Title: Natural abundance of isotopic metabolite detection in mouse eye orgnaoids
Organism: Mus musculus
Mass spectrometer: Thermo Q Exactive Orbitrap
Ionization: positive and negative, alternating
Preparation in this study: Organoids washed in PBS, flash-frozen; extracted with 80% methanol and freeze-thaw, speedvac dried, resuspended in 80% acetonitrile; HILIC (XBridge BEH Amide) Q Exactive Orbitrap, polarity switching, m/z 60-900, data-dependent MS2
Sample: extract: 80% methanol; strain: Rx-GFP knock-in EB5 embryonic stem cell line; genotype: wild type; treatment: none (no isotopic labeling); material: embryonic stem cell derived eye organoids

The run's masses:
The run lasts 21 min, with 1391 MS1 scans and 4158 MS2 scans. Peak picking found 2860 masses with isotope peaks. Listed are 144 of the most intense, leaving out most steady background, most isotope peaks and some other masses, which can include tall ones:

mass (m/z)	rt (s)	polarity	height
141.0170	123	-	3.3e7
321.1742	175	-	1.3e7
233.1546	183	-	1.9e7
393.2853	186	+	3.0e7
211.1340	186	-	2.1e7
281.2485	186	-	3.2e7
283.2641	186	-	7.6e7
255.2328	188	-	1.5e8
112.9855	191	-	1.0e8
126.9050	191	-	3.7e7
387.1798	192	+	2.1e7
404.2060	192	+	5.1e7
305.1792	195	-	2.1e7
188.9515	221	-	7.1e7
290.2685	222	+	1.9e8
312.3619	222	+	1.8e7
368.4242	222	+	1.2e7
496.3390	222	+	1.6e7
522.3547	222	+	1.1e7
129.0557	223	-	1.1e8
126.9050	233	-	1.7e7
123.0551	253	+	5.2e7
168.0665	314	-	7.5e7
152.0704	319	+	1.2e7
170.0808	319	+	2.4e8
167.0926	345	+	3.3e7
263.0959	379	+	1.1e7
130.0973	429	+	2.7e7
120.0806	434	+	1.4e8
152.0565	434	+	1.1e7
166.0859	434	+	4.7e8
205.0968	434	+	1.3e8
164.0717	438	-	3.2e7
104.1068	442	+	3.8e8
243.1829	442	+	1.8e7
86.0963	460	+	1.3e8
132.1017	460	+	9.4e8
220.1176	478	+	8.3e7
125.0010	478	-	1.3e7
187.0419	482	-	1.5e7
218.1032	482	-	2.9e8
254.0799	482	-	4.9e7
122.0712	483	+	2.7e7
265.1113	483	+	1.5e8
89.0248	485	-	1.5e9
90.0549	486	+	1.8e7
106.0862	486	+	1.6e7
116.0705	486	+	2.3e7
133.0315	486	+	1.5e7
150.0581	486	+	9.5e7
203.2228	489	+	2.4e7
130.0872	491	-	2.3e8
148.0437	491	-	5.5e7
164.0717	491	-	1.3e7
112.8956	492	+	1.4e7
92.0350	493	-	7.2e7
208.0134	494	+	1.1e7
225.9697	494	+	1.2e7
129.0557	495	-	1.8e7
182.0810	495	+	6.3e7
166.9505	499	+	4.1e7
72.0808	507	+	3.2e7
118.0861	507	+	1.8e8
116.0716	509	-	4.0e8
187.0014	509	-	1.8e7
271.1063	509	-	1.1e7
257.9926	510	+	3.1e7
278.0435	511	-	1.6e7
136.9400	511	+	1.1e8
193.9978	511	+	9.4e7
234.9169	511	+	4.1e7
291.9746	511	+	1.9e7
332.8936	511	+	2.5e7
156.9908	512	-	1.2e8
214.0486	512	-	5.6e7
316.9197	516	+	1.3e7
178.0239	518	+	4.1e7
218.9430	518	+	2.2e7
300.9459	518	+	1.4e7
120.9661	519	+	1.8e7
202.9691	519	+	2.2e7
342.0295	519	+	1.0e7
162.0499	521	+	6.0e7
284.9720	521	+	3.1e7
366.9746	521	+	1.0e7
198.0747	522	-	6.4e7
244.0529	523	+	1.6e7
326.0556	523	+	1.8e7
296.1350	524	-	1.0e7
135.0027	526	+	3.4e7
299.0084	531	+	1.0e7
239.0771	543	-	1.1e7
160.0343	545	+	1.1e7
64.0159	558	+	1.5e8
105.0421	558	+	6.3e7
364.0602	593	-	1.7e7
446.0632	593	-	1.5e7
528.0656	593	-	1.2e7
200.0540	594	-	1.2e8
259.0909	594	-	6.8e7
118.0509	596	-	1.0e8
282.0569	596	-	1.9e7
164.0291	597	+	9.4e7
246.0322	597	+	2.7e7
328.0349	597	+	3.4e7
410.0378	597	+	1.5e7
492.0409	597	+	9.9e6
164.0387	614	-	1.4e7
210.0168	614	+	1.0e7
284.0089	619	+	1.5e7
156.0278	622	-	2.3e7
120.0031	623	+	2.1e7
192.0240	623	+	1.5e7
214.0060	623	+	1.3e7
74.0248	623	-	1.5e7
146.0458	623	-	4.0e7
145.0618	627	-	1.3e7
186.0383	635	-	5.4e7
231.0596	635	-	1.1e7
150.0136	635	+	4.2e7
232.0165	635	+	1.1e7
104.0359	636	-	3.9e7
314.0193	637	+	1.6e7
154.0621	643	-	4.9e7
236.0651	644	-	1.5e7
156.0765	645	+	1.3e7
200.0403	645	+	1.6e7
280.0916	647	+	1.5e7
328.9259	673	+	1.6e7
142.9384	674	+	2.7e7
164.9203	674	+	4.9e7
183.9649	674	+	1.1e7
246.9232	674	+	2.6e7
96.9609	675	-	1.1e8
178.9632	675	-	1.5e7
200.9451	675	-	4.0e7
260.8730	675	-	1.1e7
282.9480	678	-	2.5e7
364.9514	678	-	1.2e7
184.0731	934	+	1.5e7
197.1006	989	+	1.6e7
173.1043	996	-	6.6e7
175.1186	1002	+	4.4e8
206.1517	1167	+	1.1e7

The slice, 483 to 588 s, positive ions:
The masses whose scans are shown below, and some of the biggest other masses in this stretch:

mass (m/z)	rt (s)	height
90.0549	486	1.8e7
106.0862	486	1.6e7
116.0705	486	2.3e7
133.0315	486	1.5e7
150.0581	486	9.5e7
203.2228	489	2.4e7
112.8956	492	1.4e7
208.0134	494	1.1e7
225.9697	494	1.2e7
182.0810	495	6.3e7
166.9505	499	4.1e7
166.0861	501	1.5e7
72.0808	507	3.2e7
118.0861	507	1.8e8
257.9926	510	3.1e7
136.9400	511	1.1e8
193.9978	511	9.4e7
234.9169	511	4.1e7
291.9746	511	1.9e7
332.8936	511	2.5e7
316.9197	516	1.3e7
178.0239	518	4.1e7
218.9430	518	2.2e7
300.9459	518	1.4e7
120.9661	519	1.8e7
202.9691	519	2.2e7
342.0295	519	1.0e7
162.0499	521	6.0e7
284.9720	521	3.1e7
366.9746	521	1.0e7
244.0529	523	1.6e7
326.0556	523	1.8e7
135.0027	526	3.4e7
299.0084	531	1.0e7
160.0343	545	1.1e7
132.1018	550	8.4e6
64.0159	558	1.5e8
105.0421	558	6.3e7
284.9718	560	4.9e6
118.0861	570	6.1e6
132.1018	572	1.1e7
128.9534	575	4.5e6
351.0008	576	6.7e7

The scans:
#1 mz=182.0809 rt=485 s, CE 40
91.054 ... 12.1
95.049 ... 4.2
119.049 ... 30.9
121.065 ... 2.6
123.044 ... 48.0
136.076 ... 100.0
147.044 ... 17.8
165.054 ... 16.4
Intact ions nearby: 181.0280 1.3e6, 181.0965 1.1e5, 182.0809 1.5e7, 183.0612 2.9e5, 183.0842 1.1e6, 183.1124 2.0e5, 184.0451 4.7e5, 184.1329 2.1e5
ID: C9H11NO3, seen as [M+H]+. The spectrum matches Tyrosine, C(N)(Cc1ccc(O)cc1)C(=O)O (MSI level 2). A positional isomer or stereoisomer could give the same spectrum. (Carboxylic acids and derivatives).
Assigned peaks: 91.054: C7H7+ loss of C2H5NO3 | 95.049: C6H7O+ loss of C3H5NO2 | 119.049: C8H7O+ loss of CH5NO2 | 123.044: C7H7O2+ loss of C2H5NO | 136.076: C8H10NO+ loss of CH2O2 | 147.044: C9H7O2+ loss of H2O + NH3 | 165.054: C9H9O3+ loss of NH3

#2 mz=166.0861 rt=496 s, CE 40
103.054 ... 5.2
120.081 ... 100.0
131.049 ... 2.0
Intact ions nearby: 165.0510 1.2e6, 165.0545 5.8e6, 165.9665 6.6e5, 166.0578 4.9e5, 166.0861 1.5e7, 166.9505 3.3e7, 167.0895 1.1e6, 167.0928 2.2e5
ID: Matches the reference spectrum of Phenylalanine. Formula C9H11NO2, ion [M+H]+, structure NC(Cc1ccccc1)C(=O)O. Regioisomers cannot be ruled out by MS2. Compound class: Organic acids and derivatives > Carboxylic acids and derivatives.
Assigned peaks: 103.054: C8H7+ loss of CH5NO2 | 120.081: C8H10N+ loss of CH2O2 | 131.049: C9H7O+ loss of H2O + NH3

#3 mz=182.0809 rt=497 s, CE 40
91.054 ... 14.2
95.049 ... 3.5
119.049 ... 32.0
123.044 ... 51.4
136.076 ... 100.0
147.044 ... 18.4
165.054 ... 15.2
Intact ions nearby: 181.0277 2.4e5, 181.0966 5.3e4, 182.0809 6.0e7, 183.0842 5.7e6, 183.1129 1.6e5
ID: Neutral formula C9H11NO3 ([M+H]+); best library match Tyrosine, SMILES C(=O)(O)C(N)Cc1ccc(O)cc1. Isomers are not excluded. (Organic acids and derivatives / Carboxylic acids and derivatives).
Assigned peaks: 91.054: C7H7+ loss of C2H5NO3 | 95.049: C6H7O+ loss of C3H5NO2 | 119.049: C8H7O+ loss of CH5NO2 | 123.044: C7H7O2+ loss of C2H5NO | 136.076: C8H10NO+ loss of CH2O2 | 147.044: C9H7O2+ loss of H2O + NH3 | 165.054: C9H9O3+ loss of NH3

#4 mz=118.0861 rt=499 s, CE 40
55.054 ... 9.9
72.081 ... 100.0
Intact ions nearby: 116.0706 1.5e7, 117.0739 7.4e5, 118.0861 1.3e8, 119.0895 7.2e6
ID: Composition C5H12NO2+; not identified further. Class: Carboxylic acids and derivatives.
Assigned peaks: 55.054: C4H7+ loss of CH5NO2 | 72.081: C4H10N+ loss of CH2O2

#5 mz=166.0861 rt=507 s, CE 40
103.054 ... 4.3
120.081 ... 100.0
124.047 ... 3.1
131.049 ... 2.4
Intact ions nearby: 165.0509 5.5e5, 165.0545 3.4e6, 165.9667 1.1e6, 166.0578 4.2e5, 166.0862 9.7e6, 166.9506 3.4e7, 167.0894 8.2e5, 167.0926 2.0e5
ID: [M+H]+ of C9H11NO2: Phenylalanine, NC(Cc1ccccc1)C(=O)O. Class: Carboxylic acids and derivatives.
Structure candidates for C9H11NO2 [M+H]+, most likely first: Phenylalanine, NC(Cc1ccccc1)C(=O)O 0.94 | none of these 0.06
Assigned peaks: 103.054: C8H7+ loss of CH5NO2 | 120.081: C8H10N+ phenylalanine immonium

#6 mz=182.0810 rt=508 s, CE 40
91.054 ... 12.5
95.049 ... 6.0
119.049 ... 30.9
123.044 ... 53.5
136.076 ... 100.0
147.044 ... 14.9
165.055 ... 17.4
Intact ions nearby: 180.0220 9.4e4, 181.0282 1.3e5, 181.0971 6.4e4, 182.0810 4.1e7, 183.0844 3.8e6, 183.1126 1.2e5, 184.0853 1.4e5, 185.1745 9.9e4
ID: C9H11NO3, seen as [M+H]+. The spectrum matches Tyrosine, NC(Cc1ccc(O)cc1)C(=O)O (MSI level 2). Isomers are not excluded. Class: Carboxylic acids and derivatives.
Assigned peaks: 91.054: C7H7+ loss of C2H5NO3 | 95.049: C6H7O+ loss of C3H5NO2 | 119.049: C8H7O+ loss of CH5NO2 | 123.044: C7H7O2+ loss of C2H5NO | 136.076: C8H10NO+ loss of CH2O2 | 147.044: C9H7O2+ loss of H2O + NH3 | 165.055: C9H9O3+ loss of NH3

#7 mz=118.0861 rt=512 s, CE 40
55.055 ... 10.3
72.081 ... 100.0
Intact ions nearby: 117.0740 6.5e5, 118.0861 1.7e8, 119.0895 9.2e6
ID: Composition C5H12NO2+; not identified further. Class: Carboxylic acids and derivatives.
Assigned peaks: 55.055: C4H7+ loss of CH5NO2 | 72.081: C4H10N+ loss of CH2O2

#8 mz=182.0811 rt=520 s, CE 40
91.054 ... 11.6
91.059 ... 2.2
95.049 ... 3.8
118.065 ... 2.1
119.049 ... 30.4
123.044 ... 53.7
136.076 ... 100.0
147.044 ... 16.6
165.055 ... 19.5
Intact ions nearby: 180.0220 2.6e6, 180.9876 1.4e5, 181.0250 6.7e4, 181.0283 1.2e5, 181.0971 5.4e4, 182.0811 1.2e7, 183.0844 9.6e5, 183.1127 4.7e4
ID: Tyrosine, C9H11NO3, [M+H]+, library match (level 2). SMILES NC(Cc1ccc(O)cc1)C(=O)O No standard was run, so an isomer is possible. (Carboxylic acids and derivatives).
Assigned peaks: 91.054: C7H7+ loss of C2H5NO3 | 95.049: C6H7O+ loss of C3H5NO2 | 119.049: C8H7O+ loss of CH5NO2 | 123.044: C7H7O2+ loss of C2H5NO | 136.076: C8H10NO+ loss of CH2O2 | 147.044: C9H7O2+ loss of H2O + NH3 | 165.055: C9H9O3+ loss of NH3

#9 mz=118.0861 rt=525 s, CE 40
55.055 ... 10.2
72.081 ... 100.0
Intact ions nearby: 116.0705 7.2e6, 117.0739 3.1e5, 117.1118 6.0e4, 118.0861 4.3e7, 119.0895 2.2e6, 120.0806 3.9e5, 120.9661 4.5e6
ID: Composition C5H12NO2+; not identified further. Class: Carboxylic acids and derivatives.
Assigned peaks: 55.055: C4H7+ loss of CH5NO2 | 72.081: C4H10N+ loss of CH2O2

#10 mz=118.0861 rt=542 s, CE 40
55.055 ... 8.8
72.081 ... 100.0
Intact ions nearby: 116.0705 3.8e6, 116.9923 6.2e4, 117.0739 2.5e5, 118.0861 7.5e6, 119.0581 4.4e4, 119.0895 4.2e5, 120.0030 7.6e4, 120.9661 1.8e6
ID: Composition C5H12NO2+; not identified further. Class: Carboxylic acids and derivatives.
Assigned peaks: 55.055: C4H7+ loss of CH5NO2 | 72.081: C4H10N+ loss of CH2O2

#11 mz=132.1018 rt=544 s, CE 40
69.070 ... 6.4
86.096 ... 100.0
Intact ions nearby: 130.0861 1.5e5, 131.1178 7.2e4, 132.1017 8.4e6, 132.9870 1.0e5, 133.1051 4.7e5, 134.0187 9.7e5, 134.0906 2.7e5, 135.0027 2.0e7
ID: Likely formula C6H13NO2 ([M+H]+, ion C6H14NO2+). Class: Carboxylic acids and derivatives.
Structure candidates for C6H13NO2 [M+H]+, most likely first: Isoleucine, CCC(C)C(N)C(=O)O 0.23 | Leucine, CC(C)CC(N)C(=O)O 0.12 | Norleucine, CCCCC(N)C(=O)O 0.04 | none of these 0.61
Assigned peaks: 69.070: C5H9+ loss of CH5NO2 | 86.096: C5H12N+ loss of CH2O2

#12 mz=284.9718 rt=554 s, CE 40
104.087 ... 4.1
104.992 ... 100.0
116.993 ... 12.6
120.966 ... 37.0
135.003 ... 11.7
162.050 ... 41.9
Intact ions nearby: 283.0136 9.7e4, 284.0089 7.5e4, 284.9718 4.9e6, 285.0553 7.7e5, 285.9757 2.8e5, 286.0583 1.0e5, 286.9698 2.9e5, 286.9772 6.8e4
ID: Likely salt cluster ion: C4H9O8PNa3+.

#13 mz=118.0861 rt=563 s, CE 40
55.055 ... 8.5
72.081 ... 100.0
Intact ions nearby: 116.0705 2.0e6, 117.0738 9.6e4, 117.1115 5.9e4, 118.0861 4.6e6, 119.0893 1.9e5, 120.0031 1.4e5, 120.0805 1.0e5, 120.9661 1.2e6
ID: Composition C5H12NO2+; not identified further. Class: Carboxylic acids and derivatives.
Assigned peaks: 55.055: C4H7+ loss of CH5NO2 | 72.081: C4H10N+ loss of CH2O2

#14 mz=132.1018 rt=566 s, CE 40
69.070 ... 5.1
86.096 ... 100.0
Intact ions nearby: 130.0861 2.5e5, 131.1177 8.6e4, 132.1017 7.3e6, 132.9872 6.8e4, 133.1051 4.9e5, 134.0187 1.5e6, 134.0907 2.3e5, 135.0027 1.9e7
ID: Likely formula C6H13NO2 ([M+H]+, ion C6H14NO2+). Class: Carboxylic acids and derivatives.
Structure candidates for C6H13NO2 [M+H]+, most likely first: Isoleucine, CCC(C)C(N)C(=O)O 0.23 | Leucine, CC(C)CC(N)C(=O)O 0.12 | Norleucine, CCCCC(N)C(=O)O 0.04 | none of these 0.61
Assigned peaks: 69.070: C5H9+ loss of CH5NO2 | 86.096: C5H12N+ loss of CH2O2

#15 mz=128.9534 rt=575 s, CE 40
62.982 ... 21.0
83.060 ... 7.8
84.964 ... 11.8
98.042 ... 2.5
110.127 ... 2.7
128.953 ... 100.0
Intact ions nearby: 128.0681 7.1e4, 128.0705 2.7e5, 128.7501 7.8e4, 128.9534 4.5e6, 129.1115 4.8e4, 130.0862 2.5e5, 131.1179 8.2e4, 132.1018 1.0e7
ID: Reads as inorganic or metal-containing ion.

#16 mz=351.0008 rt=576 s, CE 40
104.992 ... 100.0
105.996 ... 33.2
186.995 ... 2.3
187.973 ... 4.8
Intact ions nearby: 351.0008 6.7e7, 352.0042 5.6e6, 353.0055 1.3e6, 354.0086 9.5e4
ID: Likely salt cluster ion: C8H12O8Na5+.

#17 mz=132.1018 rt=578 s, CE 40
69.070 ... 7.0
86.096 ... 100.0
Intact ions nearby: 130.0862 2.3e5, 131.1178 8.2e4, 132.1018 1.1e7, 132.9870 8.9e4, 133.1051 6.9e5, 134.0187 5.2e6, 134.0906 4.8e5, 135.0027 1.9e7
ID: Likely formula C6H13NO2 ([M+H]+, ion C6H14NO2+). Class: Carboxylic acids and derivatives.
Structure candidates for C6H13NO2 [M+H]+, most likely first: Isoleucine, CCC(C)C(N)C(=O)O 0.23 | Leucine, CC(C)CC(N)C(=O)O 0.12 | Norleucine, CCCCC(N)C(=O)O 0.04 | none of these 0.61
Assigned peaks: 69.070: C5H9+ loss of CH5NO2 | 86.096: C5H12N+ loss of CH2O2

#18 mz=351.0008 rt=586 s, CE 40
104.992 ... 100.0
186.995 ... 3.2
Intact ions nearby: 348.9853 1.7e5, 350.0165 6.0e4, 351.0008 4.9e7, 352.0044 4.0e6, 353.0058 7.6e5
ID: Likely salt cluster ion: C8H12O8Na5+.

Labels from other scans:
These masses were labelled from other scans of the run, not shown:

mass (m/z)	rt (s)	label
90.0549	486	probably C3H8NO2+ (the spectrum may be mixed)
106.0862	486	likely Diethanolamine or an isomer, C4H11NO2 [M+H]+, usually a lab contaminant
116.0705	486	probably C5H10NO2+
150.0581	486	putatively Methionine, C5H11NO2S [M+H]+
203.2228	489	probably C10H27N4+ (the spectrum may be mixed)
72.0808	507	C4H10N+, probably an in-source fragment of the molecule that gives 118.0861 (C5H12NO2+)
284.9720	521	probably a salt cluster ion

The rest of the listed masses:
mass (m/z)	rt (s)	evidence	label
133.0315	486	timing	probably [M+H-NH3]+ of the molecule that gives 150.0581 (putatively Methionine)
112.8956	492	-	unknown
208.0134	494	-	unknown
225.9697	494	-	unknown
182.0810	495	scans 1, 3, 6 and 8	putatively Tyrosine, C9H11NO3 [M+H]+
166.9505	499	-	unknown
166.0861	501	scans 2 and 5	putatively Phenylalanine, C9H11NO2 [M+H]+
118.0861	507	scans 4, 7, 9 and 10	C5H12NO2+
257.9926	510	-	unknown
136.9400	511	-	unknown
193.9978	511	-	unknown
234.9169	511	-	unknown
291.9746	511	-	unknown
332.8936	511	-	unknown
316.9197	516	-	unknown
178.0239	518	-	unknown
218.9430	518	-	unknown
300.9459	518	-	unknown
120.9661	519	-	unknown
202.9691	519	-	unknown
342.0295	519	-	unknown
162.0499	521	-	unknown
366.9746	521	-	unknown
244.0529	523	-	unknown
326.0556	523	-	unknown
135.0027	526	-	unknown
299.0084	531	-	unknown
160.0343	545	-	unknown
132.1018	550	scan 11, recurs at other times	probably C6H13NO2 [M+H]+ (perhaps background, or a peak's tail)
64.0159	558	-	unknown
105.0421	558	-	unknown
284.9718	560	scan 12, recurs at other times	probably a salt cluster ion (perhaps background, or a peak's tail)
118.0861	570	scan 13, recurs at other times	C5H12NO2+ (perhaps background, or a peak's tail)
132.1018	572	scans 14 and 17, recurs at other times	probably C6H13NO2 [M+H]+ (perhaps background, or a peak's tail)
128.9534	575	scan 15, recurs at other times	probably an inorganic or metal-containing ion (perhaps background, or a peak's tail)
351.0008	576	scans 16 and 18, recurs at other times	probably a salt cluster ion (perhaps background, or a peak's tail)

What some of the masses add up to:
- At 486 s, 2 masses probably come from one molecule, putatively Methionine (C5H11NO2S): 150.0581 [M+H]+ and 133.0315 [M+H-NH3]+.